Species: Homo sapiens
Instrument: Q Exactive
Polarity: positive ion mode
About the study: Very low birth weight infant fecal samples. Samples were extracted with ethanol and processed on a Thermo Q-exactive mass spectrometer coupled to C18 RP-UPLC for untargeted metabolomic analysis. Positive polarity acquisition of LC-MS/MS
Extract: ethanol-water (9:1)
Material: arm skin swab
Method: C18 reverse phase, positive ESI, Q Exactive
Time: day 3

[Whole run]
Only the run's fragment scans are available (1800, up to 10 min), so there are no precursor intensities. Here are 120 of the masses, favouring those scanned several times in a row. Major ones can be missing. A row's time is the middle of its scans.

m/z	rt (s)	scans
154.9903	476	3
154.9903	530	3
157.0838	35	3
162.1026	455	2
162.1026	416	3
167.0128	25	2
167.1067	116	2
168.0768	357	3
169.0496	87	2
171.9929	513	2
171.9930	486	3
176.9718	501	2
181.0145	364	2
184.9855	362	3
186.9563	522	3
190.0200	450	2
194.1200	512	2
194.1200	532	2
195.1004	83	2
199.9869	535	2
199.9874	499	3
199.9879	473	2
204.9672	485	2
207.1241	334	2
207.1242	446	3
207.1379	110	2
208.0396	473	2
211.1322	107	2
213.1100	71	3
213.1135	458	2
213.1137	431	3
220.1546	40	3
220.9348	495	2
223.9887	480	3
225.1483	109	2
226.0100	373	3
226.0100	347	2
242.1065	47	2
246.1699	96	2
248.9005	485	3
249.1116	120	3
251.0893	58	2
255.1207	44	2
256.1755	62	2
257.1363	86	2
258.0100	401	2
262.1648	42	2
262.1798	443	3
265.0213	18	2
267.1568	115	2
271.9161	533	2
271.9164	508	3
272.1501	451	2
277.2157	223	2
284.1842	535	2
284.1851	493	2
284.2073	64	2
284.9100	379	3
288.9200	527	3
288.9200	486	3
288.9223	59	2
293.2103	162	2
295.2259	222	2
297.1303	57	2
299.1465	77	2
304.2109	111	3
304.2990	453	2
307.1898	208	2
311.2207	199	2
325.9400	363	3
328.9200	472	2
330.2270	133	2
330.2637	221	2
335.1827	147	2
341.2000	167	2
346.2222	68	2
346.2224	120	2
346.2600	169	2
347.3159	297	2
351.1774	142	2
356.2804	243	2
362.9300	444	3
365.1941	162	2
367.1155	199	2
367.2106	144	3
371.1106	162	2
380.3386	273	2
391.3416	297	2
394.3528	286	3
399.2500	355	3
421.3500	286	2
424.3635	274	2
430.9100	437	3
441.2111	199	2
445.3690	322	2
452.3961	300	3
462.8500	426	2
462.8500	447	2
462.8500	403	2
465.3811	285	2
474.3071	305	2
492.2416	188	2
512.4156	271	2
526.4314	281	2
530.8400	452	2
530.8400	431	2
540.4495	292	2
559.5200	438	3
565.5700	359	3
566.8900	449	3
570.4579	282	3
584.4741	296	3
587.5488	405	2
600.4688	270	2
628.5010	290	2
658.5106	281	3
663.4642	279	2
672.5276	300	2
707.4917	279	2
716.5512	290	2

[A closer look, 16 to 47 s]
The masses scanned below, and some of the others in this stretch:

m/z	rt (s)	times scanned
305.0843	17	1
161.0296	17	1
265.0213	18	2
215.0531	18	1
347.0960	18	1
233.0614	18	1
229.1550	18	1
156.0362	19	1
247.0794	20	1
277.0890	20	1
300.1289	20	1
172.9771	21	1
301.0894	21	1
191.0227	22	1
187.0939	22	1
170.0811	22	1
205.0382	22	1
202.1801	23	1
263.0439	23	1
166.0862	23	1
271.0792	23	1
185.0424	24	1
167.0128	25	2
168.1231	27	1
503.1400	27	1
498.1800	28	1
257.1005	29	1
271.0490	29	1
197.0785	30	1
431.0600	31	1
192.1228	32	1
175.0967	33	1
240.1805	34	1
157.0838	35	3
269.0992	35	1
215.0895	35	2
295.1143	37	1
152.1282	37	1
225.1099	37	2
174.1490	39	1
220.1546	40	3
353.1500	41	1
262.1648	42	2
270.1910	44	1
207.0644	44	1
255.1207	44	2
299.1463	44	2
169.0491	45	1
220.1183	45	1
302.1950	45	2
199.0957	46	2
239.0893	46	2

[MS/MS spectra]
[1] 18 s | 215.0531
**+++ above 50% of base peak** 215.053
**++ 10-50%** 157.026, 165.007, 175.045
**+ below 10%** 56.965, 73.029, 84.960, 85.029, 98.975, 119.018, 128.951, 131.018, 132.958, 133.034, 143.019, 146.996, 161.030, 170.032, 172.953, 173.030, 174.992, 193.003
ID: Ion formula probably C7H12NaO6+. Another ion of the same compound would help confirm this.

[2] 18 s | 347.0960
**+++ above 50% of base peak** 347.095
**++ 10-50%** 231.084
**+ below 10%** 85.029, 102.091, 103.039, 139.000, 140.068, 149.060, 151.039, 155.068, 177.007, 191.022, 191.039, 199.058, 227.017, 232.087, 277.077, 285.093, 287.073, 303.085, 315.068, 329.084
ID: Ion formula probably C12H20NaO10+.

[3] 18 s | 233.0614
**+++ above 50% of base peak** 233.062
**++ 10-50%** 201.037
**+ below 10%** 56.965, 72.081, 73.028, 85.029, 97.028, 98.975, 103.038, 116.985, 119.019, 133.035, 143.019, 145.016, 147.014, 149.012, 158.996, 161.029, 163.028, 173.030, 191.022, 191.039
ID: Ion formula C7H14NaO7+; adduct and structure open. This scan alone may not settle the call.

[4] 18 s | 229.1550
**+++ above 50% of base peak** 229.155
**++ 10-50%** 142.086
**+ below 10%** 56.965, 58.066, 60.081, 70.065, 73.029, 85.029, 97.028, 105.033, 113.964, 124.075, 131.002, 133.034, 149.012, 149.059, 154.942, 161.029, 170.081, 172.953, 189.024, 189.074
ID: Losses from the precursor: C3H9N to 170.081. C11H21N2O3+; most likely C11H20N2O3 as [M+H]+. No structure assigned. This scan alone may not settle the call.

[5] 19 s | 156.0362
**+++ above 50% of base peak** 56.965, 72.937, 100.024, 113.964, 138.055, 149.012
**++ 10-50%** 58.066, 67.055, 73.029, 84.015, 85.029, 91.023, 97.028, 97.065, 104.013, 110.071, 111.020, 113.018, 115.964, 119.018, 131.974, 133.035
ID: Formula: undetermined. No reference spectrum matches.

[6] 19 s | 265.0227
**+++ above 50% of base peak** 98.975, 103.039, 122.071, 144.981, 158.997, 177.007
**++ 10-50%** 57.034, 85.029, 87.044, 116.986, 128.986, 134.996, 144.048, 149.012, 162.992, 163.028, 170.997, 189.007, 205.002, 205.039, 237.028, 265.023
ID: Probably not a sample metabolite as such: calcium adduct ion, CaC7H13O8+. This scan alone may not settle the call.

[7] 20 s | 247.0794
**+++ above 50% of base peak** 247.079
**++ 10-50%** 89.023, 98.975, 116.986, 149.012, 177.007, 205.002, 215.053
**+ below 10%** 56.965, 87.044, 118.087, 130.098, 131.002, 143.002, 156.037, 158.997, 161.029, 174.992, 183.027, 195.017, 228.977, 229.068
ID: Losses from the precursor: CH4O to 215.053. Ion formula probably C8H16NaO7+. This scan alone may not settle the call.

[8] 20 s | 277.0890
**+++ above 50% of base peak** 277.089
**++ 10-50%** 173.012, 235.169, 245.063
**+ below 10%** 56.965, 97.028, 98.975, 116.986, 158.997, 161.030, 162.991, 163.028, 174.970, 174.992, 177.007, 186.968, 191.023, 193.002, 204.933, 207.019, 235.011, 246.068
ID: Likely metal adduct ion.

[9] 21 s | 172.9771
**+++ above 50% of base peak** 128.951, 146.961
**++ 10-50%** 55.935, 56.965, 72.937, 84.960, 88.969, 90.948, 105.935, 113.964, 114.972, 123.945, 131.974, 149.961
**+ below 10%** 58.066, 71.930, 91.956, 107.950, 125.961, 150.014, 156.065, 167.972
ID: Likely inorganic or metal-containing ion.

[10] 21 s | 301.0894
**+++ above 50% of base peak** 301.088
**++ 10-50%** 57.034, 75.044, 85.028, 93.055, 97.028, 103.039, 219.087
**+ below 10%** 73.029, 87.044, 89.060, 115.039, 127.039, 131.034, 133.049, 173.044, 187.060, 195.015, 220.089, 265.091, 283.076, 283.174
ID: Ion formula C11H18NaO8+; adduct and structure open. This scan alone may not settle the call.

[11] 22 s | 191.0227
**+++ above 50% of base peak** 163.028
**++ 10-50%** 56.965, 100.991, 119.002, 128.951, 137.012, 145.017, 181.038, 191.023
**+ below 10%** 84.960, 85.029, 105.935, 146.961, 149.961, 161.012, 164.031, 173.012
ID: Probably not a sample metabolite as such: calcium adduct ion, CaC5H11O5+.

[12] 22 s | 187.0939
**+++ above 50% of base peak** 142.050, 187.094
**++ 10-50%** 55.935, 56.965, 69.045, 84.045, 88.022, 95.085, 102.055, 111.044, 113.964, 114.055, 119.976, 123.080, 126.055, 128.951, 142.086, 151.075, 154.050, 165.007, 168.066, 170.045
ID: Ion formula probably C7H16NaO4+. May be an in-source fragment. Much of the strong signal is not assigned to this ion.

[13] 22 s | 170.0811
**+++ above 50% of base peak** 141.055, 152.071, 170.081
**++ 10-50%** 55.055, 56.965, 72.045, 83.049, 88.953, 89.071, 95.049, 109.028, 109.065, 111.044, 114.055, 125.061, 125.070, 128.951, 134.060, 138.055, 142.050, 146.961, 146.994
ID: Losses from the precursor: H2O to 152.071, C2H4 to 142.050, CH4O to 138.055, 2 H2O to 134.060. Assigned ions: 152.071 C8H10NO2+, 141.055 C7H9O3+. C8H12NO3+; most likely C8H11NO3 as [M+H]+. No structure assigned.

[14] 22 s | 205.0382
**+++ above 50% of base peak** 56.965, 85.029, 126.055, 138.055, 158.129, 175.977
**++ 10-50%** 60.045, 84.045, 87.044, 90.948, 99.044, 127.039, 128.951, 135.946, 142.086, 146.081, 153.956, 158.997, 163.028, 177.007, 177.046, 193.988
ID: Losses from the precursor: C2H4 to 177.007, C2H2O to 163.028, C2H6O to 158.997. Low-mass fragments fit 87.044 C4H7O2+, 85.029 C4H5O2+, 84.045 C4H6NO+, 60.045 C2H6NO+. Formula: undetermined. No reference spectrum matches.

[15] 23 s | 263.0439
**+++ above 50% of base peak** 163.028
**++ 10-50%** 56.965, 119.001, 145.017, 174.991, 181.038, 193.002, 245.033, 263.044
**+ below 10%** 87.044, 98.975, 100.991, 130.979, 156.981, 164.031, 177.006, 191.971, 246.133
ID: Losses from the precursor: H2O to 245.033. Formula candidates: C7H11N4O5S+, score 0.23. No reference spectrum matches.

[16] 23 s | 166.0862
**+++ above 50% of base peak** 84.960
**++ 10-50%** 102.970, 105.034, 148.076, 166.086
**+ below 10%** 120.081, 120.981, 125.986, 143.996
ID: Losses from the precursor: H2O to 148.076. Fragment formulas: 148.076 C9H10NO+, 120.081 C8H10N+, 105.034 C7H5O+. Ion formula C9H12NO2+; adduct and structure open.

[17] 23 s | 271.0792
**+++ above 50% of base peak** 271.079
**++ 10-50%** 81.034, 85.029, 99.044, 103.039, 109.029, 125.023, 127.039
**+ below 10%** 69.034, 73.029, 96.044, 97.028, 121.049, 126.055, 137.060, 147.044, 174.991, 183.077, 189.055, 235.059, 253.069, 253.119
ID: Losses from the precursor: H2O to 253.069. Formula candidates: C10H16NaO7+, score 0.64. If right, neutral C10H16O7, [M+Na]+. Assuming C10H16NaO7+: assigned product ions: 109.029 C6H5O2+, 103.039 C4H7O3+, 85.029 C4H5O2+. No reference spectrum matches.

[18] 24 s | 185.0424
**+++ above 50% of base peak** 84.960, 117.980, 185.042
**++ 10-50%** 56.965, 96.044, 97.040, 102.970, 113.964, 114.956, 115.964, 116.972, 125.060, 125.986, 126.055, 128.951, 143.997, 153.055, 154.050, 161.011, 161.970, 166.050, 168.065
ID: Ion formula probably C6H10NaO5+. Another ion of the same compound would help confirm this. Much of the strong signal is not assigned to this ion.

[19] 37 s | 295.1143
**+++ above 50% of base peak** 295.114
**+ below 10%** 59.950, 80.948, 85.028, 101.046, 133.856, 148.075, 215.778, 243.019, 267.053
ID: Ion formula probably C13H20NaO6+. Another ion of the same compound would help confirm this.

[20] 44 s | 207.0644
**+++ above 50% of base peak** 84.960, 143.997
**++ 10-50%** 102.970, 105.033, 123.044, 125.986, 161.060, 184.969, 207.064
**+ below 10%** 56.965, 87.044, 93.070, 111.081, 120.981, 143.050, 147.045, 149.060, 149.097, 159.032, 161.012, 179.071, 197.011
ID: Losses from the precursor: CH2O2 to 161.060. Ion formula probably C11H11O4+. This scan alone may not settle the call. Much of the strong signal is not assigned to this ion.

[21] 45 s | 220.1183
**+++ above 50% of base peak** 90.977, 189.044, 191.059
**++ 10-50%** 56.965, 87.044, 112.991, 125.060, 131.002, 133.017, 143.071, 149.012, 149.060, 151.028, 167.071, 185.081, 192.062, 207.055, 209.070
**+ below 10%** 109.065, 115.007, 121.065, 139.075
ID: Losses from the precursor: H2O + NH3 to 185.081. C9H18NO5+; most likely C9H14O5 as [M+NH4]+. No structure assigned. Much of the strong signal is not assigned to this ion.

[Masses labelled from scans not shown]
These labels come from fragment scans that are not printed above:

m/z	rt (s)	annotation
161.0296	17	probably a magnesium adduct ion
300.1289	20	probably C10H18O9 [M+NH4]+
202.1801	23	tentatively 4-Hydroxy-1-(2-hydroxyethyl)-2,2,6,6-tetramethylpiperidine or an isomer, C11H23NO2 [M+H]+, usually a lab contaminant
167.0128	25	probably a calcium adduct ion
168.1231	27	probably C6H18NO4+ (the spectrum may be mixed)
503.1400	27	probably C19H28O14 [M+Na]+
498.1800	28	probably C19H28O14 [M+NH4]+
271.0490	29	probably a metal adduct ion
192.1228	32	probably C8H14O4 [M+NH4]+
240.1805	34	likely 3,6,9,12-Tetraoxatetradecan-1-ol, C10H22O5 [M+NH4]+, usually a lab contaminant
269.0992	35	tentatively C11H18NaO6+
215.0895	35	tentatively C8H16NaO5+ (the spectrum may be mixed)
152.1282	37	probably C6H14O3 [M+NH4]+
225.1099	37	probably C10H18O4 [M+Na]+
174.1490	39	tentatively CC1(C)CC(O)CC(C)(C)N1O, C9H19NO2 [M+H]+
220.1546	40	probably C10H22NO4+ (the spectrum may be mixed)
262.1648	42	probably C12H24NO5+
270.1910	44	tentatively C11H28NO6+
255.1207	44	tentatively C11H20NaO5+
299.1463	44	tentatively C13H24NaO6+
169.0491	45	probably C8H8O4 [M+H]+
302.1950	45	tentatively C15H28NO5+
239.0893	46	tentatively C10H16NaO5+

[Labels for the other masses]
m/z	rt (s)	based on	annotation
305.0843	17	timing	probably [M+Na]+ of the molecule that gives 300.1289 (C10H18O9)
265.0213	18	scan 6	probably a calcium adduct ion
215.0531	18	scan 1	tentatively C7H12NaO6+
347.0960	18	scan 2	tentatively C12H20NaO10+
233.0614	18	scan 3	probably C7H14NaO7+
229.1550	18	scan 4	probably C11H20N2O3 [M+H]+
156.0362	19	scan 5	not assigned
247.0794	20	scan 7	tentatively C8H16NaO7+
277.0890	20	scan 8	probably a metal adduct ion
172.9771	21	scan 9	probably an inorganic or metal-containing ion
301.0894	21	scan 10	probably C11H18NaO8+
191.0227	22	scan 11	probably a calcium adduct ion
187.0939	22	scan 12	tentatively C7H16NaO4+ (the spectrum may be mixed)
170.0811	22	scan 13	probably C8H11NO3 [M+H]+
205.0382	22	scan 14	not assigned
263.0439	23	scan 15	not assigned
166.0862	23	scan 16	probably C9H12NO2+
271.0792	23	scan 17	not assigned
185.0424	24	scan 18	tentatively C6H10NaO5+ (the spectrum may be mixed)
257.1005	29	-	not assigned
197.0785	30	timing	probably [M+Na]+ of the molecule that gives 192.1228 (C8H14O4)
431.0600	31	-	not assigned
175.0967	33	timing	probably [M+H]+ of the molecule that gives 192.1228 (C8H14O4)
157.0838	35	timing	probably [M+Na]+ of the molecule that gives 152.1282 (C6H14O3)
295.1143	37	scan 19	tentatively C13H20NaO6+
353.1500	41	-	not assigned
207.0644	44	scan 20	tentatively C11H11O4+ (the spectrum may be mixed)
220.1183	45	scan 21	probably C9H14O5 [M+NH4]+ (the spectrum may be mixed)
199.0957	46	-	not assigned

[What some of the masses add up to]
- At 20 s, 2 masses probably come from one molecule, C10H18O9: 300.1289 [M+NH4]+ and 305.0843 [M+Na]+.
- At 32 s, 3 masses probably come from one molecule, C8H14O4: 192.1228 [M+NH4]+, 175.0967 [M+H]+ and 197.0785 [M+Na]+.
- At 37 s, 2 masses probably come from one molecule, C6H14O3: 152.1282 [M+NH4]+ and 157.0838 [M+Na]+.